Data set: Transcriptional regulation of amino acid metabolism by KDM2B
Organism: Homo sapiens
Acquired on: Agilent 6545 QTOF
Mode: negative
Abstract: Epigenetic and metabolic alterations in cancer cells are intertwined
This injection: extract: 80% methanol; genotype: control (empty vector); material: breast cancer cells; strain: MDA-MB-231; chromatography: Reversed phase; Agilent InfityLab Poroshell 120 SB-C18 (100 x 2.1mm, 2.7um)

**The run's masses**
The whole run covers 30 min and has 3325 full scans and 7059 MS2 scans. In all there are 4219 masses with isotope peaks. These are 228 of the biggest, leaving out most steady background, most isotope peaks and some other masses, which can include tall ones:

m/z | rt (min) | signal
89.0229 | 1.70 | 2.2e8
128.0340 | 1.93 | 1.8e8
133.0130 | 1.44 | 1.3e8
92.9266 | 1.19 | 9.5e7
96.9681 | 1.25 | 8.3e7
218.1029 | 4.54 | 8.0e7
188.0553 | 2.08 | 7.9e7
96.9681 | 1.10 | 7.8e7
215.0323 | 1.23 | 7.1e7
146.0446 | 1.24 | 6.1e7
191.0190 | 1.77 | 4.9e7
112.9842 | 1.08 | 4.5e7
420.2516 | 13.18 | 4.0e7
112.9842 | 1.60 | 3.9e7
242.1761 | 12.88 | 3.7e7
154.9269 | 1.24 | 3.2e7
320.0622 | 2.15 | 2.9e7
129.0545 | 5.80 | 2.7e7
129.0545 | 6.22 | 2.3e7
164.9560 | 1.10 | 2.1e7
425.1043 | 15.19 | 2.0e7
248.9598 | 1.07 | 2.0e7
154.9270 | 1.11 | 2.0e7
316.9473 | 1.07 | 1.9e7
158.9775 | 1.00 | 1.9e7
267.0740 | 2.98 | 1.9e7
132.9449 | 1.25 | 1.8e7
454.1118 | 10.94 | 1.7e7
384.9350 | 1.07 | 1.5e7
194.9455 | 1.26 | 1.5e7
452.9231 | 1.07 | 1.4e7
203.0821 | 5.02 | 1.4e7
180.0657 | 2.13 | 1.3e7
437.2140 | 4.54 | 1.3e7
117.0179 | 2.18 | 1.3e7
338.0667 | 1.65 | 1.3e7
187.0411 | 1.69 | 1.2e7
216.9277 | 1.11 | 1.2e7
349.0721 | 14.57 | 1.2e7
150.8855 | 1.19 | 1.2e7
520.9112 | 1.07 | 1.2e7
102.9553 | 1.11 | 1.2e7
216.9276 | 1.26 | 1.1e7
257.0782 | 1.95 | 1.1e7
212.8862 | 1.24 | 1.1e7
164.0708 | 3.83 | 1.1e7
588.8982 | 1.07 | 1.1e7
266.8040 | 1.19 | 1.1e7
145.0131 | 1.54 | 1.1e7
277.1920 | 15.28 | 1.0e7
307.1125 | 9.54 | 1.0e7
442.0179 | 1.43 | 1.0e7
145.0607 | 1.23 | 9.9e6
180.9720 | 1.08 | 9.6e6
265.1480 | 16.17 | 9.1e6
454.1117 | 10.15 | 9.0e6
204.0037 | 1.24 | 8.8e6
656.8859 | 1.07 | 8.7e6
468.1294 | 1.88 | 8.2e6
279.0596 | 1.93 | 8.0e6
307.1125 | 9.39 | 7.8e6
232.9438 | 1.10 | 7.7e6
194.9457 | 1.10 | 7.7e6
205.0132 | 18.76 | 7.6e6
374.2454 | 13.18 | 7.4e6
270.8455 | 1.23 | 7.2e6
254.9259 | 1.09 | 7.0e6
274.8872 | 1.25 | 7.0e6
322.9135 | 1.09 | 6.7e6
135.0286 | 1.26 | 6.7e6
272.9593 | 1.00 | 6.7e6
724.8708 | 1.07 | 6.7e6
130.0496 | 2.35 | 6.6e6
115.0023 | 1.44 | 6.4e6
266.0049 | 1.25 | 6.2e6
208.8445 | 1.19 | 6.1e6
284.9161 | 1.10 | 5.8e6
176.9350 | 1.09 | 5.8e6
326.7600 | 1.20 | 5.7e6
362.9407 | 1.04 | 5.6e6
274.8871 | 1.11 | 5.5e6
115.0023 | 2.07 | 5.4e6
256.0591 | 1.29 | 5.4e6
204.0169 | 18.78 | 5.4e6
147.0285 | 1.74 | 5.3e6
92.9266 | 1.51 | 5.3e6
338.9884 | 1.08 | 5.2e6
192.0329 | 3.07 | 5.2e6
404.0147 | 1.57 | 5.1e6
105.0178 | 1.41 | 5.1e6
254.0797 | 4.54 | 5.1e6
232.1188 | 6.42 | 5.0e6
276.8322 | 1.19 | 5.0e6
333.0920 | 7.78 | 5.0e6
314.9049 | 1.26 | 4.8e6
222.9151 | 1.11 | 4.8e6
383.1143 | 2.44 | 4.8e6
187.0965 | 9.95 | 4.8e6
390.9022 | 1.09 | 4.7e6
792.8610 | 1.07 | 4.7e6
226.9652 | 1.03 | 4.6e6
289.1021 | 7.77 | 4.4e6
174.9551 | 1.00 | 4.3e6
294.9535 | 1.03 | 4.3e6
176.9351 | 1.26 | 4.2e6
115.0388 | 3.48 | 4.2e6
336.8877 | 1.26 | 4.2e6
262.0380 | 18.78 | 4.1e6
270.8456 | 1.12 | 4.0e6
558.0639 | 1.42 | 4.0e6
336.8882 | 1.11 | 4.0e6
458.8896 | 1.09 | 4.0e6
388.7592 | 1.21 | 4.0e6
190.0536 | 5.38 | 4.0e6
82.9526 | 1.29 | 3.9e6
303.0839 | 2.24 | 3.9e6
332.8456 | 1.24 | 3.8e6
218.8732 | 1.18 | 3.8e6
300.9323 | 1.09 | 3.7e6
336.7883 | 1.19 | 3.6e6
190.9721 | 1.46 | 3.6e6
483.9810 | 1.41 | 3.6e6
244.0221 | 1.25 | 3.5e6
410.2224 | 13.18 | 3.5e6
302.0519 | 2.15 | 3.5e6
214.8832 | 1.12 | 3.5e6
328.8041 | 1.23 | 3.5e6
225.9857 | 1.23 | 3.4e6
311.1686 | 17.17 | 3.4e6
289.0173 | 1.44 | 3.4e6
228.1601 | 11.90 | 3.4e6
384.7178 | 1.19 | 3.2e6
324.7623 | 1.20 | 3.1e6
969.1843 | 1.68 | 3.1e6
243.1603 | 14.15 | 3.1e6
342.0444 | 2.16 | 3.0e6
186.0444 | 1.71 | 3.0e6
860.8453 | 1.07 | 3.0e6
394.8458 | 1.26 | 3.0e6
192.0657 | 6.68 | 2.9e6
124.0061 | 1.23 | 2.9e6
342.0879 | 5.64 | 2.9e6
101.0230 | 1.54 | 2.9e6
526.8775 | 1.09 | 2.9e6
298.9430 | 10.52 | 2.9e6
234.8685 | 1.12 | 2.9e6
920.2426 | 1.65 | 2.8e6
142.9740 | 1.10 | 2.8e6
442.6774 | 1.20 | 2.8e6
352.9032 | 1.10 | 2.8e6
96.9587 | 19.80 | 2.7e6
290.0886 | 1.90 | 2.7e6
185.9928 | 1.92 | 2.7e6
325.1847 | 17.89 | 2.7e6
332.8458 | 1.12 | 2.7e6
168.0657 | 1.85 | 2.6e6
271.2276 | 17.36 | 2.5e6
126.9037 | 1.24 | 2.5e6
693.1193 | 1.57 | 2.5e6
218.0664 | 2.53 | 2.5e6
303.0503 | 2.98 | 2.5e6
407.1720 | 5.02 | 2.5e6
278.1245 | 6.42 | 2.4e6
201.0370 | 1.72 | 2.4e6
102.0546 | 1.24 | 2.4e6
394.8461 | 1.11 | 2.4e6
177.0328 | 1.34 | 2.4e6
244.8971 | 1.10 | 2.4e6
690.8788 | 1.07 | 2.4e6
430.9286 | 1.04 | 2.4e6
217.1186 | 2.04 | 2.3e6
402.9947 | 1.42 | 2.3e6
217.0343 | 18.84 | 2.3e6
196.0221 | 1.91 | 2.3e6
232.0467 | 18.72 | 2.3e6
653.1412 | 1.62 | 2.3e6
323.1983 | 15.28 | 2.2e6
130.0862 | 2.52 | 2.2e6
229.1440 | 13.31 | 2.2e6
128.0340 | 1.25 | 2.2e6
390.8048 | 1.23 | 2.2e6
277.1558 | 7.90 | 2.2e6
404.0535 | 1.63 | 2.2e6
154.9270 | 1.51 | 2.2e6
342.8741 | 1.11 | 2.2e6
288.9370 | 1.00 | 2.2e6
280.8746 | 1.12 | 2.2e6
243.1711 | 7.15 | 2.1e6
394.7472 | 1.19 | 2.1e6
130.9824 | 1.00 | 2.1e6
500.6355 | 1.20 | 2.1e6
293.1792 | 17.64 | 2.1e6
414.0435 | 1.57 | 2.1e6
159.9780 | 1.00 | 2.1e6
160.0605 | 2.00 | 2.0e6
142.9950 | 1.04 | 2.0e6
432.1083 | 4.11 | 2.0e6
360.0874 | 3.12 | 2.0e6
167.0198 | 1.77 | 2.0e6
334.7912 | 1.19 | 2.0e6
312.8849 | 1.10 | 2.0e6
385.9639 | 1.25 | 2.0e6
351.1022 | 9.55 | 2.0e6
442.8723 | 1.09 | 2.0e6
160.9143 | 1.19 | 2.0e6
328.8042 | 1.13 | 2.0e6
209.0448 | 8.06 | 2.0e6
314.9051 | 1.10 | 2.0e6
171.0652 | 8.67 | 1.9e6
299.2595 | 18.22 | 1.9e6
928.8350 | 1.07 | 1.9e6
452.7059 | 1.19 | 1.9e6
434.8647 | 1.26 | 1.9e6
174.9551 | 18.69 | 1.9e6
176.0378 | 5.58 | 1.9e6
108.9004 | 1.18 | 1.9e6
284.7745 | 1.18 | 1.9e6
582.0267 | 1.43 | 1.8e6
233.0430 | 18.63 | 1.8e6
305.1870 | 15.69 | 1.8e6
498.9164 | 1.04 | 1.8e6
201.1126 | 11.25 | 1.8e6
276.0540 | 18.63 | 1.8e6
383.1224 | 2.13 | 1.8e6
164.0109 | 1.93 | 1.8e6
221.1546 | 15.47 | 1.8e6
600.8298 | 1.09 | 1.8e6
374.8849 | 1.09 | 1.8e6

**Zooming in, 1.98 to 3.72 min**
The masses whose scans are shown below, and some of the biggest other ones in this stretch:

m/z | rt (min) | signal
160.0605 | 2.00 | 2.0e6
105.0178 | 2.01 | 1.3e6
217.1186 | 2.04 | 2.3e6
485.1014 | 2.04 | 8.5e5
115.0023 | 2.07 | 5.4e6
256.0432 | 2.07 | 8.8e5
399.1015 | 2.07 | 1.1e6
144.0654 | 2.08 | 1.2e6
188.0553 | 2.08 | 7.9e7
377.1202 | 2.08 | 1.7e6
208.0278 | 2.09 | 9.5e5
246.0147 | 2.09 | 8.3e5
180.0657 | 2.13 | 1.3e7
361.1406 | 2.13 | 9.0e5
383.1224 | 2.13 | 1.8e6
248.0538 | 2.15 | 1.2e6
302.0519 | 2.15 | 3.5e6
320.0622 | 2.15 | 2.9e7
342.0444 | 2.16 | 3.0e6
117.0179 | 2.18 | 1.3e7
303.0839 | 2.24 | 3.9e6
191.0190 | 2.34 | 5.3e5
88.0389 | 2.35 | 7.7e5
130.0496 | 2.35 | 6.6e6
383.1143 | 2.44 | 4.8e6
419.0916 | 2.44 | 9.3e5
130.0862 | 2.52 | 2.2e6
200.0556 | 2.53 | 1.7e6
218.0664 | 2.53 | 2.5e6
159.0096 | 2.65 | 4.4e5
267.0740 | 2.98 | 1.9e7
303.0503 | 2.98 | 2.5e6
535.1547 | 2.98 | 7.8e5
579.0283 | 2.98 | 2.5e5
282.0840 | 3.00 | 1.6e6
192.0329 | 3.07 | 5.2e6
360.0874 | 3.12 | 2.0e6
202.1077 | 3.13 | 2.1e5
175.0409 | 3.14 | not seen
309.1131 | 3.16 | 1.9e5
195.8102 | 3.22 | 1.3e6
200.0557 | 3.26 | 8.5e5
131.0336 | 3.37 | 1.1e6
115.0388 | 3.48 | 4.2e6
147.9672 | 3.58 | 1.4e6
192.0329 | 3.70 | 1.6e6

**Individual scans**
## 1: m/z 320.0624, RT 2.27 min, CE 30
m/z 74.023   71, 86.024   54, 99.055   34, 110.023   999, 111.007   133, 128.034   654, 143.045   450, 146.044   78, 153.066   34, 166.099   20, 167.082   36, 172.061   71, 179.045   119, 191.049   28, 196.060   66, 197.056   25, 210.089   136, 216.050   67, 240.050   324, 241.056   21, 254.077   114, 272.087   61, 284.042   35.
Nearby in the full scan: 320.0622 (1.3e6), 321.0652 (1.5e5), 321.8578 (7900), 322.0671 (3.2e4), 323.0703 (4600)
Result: C11H14NO10-; most likely C11H15NO10 as [M-H]-. No structure assigned. Estimated probability 0.96. Likely class: Carboxylic acids and derivatives.
Possible structures for C11H15NO10 [M-H]- (probability): O=C(O)CCC(NC(=O)C(O)(CC(=O)O)CC(=O)O)C(=O)O 0.22; O=C(O)CCC(NC(=O)CC(O)(CC(=O)O)C(=O)O)C(=O)O 0.17; NC(C(=O)O)C(CC(=O)O)C(=O)CC(O)(CC(=O)O)C(=O)O 0.04; something else 0.57
Peak formulas, by exact mass: m/z 74.023 C2H4NO2-; m/z 86.024 C3H4NO2-; m/z 110.023 C5H4NO2-; m/z 111.007 C5H3O3-; m/z 128.034 C5H6NO3- loss of C6H8O7; m/z 146.044 C5H8NO4- loss of C6H6O6; m/z 196.060 C9H10NO4- loss of C2H4O6; m/z 216.050 C8H10NO6- loss of C3H4O4

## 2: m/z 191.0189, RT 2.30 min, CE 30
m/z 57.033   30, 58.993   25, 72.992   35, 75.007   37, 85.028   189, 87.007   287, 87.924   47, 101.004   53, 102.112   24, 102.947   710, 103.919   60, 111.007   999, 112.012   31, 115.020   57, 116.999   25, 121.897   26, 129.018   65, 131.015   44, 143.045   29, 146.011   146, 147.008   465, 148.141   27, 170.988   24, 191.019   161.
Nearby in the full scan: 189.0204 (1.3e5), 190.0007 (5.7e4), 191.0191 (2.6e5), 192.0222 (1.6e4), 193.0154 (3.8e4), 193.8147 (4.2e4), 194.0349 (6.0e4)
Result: The ion is C6H7O7-. Estimated probability 0.92.
Peak formulas, by exact mass: m/z 85.028 C4H5O2- loss of C2H2O5; m/z 87.007 C3H3O3- loss of C3H4O4; m/z 111.007 C5H3O3- loss of CH4O4; m/z 129.018 C5H5O4- loss of CH2O3; m/z 191.019 precursor

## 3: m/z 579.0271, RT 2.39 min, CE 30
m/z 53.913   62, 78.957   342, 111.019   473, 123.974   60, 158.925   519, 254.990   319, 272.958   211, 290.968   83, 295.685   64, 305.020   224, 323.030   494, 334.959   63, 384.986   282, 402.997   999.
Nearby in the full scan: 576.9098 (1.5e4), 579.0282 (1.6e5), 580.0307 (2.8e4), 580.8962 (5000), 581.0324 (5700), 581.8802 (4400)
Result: Uridine 5'-diphosphoglucuronic acid, C15H22N2O18P2, [M-H]-, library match (level 2). SMILES O=C(O)C1OC(OP(=O)(O)OP(=O)(O)OCC2OC(n3ccc(=O)[nH]c3=O)C(O)C2O)C(O)C(O)C1O Isomers are not excluded.
Peak formulas, by exact mass: m/z 111.019 C4H3N2O2-; m/z 305.020 C14H10O6P-; m/z 323.030 C14H12O7P-

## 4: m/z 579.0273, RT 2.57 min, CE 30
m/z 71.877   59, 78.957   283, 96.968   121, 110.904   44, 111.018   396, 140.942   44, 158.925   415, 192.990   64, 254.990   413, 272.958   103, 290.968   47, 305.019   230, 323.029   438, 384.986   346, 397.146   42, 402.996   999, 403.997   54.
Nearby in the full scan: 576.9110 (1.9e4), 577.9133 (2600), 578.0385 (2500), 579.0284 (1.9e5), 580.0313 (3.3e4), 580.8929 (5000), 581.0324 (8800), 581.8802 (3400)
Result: Level 2: Uridine 5'-diphosphoglucuronic acid | C15H22N2O18P2 | [M-H]- | O=C(O)C1OC(OP(=O)(O)OP(=O)(O)OCC2OC(n3ccc(=O)[nH]c3=O)C(O)C2O)C(O)C(O)C1O A positional isomer or stereoisomer could give the same spectrum.
Peak formulas, by exact mass: m/z 96.968 H2O4P-; m/z 111.018 C4H3N2O2-; m/z 192.990 C5H6O6P-; m/z 254.990 C6H8O9P-; m/z 305.019 C14H10O6P-; m/z 323.029 C14H12O7P-

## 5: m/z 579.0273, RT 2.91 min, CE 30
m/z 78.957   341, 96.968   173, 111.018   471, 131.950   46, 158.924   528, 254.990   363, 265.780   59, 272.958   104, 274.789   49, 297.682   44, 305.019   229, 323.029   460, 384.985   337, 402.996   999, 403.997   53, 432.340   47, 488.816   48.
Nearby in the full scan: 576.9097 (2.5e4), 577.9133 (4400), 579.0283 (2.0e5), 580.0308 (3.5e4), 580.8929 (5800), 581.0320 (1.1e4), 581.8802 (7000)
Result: [M-H]-, C15H22N2O18P2, O=c1ccn(C2OC(COP(=O)(O)OP(=O)(O)OC3OC(C(=O)O)C(O)C(O)C3O)C(O)C2O)c(=O)[nH]1, Uridine 5'-diphosphoglucuronic acid [level 2] Isomers are not excluded. Compound class: Pyrimidine nucleotides.
Peak formulas, by exact mass: m/z 96.968 H2O4P-; m/z 111.018 C4H3N2O2-; m/z 305.019 C14H10O6P-; m/z 323.029 C14H12O7P-

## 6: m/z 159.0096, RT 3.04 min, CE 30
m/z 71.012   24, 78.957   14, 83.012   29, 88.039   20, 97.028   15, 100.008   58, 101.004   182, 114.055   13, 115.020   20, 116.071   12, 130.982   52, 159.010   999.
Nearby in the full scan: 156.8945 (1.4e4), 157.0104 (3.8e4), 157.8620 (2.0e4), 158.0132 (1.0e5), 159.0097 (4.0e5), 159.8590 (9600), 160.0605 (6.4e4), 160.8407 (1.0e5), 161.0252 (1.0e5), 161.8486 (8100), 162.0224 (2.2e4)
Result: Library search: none. No confident formula.

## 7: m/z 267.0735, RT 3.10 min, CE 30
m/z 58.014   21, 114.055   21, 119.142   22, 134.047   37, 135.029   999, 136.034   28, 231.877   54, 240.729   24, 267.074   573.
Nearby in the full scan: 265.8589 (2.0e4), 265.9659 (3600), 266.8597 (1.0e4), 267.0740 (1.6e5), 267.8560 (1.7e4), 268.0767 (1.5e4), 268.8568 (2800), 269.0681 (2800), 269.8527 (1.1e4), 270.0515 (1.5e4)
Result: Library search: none. Tentative formulas, best first: C10H11N4O5- 0.88. Top candidate: [M-H]- of C10H12N4O5. Mass differences fit C5H8O4 to 135.029.

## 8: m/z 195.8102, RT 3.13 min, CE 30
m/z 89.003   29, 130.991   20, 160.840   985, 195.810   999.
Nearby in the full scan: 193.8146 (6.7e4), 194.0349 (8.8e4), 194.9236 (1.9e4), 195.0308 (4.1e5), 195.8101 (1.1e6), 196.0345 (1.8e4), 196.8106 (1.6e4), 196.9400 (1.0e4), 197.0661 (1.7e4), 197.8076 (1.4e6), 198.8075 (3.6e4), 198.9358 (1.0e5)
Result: Likely inorganic or metal-containing ion. Estimated probability 0.80.

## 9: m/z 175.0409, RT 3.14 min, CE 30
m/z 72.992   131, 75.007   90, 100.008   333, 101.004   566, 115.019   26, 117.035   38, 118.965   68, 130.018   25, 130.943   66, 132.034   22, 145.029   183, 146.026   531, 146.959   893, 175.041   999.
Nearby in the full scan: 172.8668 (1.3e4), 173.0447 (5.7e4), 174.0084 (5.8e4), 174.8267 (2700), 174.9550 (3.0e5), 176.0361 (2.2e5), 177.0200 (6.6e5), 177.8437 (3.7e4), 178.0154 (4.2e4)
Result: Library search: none. No confident formula. Mass differences fit CH2O to 145.029, C2H5NO2 to 100.008.

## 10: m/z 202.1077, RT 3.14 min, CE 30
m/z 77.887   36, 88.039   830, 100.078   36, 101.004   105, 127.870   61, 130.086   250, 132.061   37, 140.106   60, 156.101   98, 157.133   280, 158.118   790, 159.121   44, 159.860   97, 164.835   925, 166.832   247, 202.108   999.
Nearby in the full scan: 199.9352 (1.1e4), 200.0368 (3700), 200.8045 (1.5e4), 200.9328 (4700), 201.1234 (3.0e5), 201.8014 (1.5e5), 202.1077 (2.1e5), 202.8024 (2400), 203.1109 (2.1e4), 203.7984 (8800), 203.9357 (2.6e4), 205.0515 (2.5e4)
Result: The ion is C9H16NO4-. Estimated probability 0.91. Likely class: Carboxylic acids and derivatives.
Peak formulas, by exact mass: m/z 88.039 C3H6NO2- loss of C6H10O2; m/z 130.086 C6H12NO2- loss of C3H4O2; m/z 140.106 C8H14NO- loss of CH2O3; m/z 156.101 C8H14NO2- loss of CH2O2; m/z 158.118 C8H16NO2- loss of CO2; m/z 202.108 precursor

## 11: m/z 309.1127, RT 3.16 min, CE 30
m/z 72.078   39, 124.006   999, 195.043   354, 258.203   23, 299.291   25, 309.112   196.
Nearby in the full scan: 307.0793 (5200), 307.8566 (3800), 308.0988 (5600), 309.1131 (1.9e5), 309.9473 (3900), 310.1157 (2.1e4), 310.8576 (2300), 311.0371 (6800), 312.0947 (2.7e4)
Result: Best ion formula, uncertain: C11H21N2O6S-. Estimated probability 0.84.
Peak formulas, by exact mass: m/z 124.006 C2H6NO3S- loss of C9H15NO3; m/z 195.043 C5H11N2O4S- loss of C6H10O2; m/z 309.112 precursor

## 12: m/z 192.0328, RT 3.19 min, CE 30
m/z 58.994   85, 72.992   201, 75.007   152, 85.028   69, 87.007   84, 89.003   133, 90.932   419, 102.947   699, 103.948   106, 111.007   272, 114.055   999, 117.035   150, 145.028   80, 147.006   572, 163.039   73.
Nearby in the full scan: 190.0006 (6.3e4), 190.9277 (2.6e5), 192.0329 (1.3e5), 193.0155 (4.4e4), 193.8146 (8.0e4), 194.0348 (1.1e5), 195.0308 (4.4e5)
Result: The ion is C6H10NO4S-. This scan alone may not settle the call. Much of the strong signal is not assigned to this ion.

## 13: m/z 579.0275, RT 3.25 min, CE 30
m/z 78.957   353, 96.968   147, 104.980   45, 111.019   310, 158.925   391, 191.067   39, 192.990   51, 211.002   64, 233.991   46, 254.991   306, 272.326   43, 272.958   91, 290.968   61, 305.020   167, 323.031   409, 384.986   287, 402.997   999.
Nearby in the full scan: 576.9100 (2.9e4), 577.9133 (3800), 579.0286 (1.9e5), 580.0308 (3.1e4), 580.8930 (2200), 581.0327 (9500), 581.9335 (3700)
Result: Uridine 5'-diphosphoglucuronic acid, C15H22N2O18P2, [M-H]-, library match (level 2). SMILES O=C(O)C1OC(OP(=O)(O)OP(=O)(O)OCC2OC(n3ccc(=O)[nH]c3=O)C(O)C2O)C(O)C(O)C1O Regioisomers cannot be ruled out by MS2. Class: Nucleosides, nucleotides, and analogues > Pyrimidine nucleotides.
Peak formulas, by exact mass: m/z 96.968 H2O4P-; m/z 111.019 C4H3N2O2-; m/z 192.990 C5H6O6P-; m/z 305.020 C14H10O6P-; m/z 323.031 C14H12O7P-

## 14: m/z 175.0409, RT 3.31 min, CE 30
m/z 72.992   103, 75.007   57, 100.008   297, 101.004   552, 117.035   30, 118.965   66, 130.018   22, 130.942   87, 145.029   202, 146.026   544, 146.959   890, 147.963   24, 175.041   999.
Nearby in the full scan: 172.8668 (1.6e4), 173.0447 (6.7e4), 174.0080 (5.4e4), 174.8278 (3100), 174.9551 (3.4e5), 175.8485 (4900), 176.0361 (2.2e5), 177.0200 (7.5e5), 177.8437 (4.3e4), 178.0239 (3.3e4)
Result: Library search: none. No confident formula. Mass differences fit CH2O to 145.029, C2H5NO2 to 100.008.

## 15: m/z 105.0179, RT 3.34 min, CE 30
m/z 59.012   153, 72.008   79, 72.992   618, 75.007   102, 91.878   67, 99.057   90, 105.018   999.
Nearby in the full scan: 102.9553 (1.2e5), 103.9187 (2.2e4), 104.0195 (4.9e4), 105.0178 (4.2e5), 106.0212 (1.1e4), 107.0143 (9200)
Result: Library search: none. No confident formula. Mass differences fit CH2O to 75.007, CH4O to 72.992, CH2O2 to 59.012.

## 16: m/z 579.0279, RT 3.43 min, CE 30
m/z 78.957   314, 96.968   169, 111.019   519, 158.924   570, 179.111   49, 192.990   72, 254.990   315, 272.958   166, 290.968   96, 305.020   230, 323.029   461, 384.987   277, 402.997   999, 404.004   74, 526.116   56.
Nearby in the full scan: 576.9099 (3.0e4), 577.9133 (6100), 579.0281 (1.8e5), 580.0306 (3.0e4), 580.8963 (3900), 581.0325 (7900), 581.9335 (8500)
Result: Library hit: Uridine 5'-diphosphoglucuronic acid; C15H22N2O18P2; [M-H]-; O=C(O)C1OC(OP(=O)(O)OP(=O)(O)OCC2OC(n3ccc(=O)[nH]c3=O)C(O)C2O)C(O)C(O)C1O. Regioisomers cannot be ruled out by MS2.
Peak formulas, by exact mass: m/z 96.968 H2O4P-; m/z 111.019 C4H3N2O2-; m/z 192.990 C5H6O6P-; m/z 305.020 C14H10O6P-; m/z 323.029 C14H12O7P-

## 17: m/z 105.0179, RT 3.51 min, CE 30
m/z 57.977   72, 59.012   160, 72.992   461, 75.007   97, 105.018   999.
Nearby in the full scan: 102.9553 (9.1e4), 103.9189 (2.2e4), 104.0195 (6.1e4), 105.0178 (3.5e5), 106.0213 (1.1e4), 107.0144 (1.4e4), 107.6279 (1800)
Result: Best ion formula, uncertain: C3H5O4-. Estimated probability 0.85.
Peak formulas, by exact mass: m/z 59.012 C2H3O2- loss of CH2O2; m/z 72.992 C2HO3- loss of CH4O; m/z 75.007 C2H3O3- loss of CH2O; m/z 105.018 precursor

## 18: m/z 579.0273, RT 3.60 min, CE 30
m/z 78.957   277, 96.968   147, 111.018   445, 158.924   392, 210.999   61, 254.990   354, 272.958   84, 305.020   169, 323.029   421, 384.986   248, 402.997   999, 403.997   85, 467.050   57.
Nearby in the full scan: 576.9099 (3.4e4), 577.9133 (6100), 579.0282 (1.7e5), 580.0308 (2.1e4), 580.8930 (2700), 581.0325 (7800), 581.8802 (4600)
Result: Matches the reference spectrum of Uridine 5'-diphosphoglucuronic acid. Formula C15H22N2O18P2, ion [M-H]-, structure O=C(O)C1OC(OP(=O)(O)OP(=O)(O)OCC2OC(n3ccc(=O)[nH]c3=O)C(O)C2O)C(O)C(O)C1O. Regioisomers cannot be ruled out by MS2. Compound class: Nucleosides, nucleotides, and analogues > Pyrimidine nucleotides.
Peak formulas, by exact mass: m/z 96.968 H2O4P-; m/z 111.018 C4H3N2O2-; m/z 210.999 C5H8O7P-; m/z 254.990 C6H8O9P-; m/z 305.020 C14H10O6P-; m/z 323.029 C14H12O7P-

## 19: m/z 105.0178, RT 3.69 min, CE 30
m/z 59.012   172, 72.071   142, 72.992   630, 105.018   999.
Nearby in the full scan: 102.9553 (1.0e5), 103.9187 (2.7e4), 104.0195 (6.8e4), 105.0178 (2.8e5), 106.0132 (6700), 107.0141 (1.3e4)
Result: Best ion formula, uncertain: C3H5O4-. Estimated probability 0.72.
Peak formulas, by exact mass: m/z 59.012 C2H3O2- loss of CH2O2; m/z 72.992 C2HO3- loss of CH4O; m/z 105.018 precursor

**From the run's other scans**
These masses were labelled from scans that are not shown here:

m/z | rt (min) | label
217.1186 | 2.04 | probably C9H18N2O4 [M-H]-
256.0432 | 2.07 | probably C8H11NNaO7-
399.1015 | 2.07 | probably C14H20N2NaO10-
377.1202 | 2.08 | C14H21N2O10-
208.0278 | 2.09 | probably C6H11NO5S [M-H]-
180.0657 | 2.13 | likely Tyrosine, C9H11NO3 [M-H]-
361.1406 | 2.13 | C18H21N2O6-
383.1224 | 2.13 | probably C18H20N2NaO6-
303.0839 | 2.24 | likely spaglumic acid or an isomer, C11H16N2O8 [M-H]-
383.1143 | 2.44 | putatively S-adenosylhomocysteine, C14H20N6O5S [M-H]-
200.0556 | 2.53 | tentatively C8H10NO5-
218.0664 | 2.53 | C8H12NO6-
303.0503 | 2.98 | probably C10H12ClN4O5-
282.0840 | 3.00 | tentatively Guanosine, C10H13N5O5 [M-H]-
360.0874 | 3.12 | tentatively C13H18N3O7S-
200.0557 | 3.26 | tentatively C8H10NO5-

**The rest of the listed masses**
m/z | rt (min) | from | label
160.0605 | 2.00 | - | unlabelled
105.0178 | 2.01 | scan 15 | unlabelled
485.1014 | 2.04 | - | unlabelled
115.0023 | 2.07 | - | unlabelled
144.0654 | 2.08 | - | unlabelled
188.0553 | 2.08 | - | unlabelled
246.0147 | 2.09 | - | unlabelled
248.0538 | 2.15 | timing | probably [M-H+HCOONa]- of the molecule that gives 180.0657 (likely Tyrosine)
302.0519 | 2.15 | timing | probably [M-H-H2O]- of the molecule that gives 320.0622 (C11H15NO10)
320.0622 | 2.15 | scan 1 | probably C11H15NO10 [M-H]-
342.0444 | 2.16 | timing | probably [M+Na-2H]- of the molecule that gives 320.0622 (C11H15NO10)
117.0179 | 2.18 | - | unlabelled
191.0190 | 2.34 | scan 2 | C6H7O7-
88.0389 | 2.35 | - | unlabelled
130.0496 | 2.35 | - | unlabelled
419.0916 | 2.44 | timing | probably [M+Cl]- of the molecule that gives 383.1143 (putatively S-adenosylhomocysteine)
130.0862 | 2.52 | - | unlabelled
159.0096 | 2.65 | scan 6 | unlabelled
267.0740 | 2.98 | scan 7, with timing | probably [M-H]- of the molecule that gives 303.0503 (C10H12N4O5)
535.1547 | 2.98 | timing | probably [2M-H]- of the molecule that gives 303.0503 (C10H12N4O5)
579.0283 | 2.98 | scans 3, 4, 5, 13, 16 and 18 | putatively Uridine 5'-diphosphoglucuronic acid or an isomer, C15H22N2O18P2 [M-H]-
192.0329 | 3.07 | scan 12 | probably C6H10NO4S- (the spectrum may be mixed)
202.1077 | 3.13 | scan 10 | C9H16NO4-
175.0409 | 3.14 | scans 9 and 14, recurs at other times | unlabelled (perhaps background, or a peak's tail)
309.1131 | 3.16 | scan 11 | tentatively C11H21N2O6S-
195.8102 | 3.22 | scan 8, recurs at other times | probably an inorganic or metal-containing ion (perhaps background, or a peak's tail)
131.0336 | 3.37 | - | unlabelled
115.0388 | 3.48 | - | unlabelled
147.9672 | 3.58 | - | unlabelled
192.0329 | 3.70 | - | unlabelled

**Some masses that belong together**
- At 2.13 min, 2 masses probably come from one molecule, likely Tyrosine (C9H11NO3): 180.0657 [M-H]- and 248.0538 [M-H+HCOONa]-.
- At 2.15 min, 3 masses probably come from one molecule, C11H15NO10: 320.0622 [M-H]-, 342.0444 [M+Na-2H]- and 302.0519 [M-H-H2O]-.
- At 2.44 min, 2 masses probably come from one molecule, putatively S-adenosylhomocysteine (C14H20N6O5S): 383.1143 [M-H]- and 419.0916 [M+Cl]-.
- At 2.98 min, 3 masses probably come from one molecule, C10H12N4O5: 303.0503 [M+Cl]-, 267.0740 [M-H]- and 535.1547 [2M-H]-.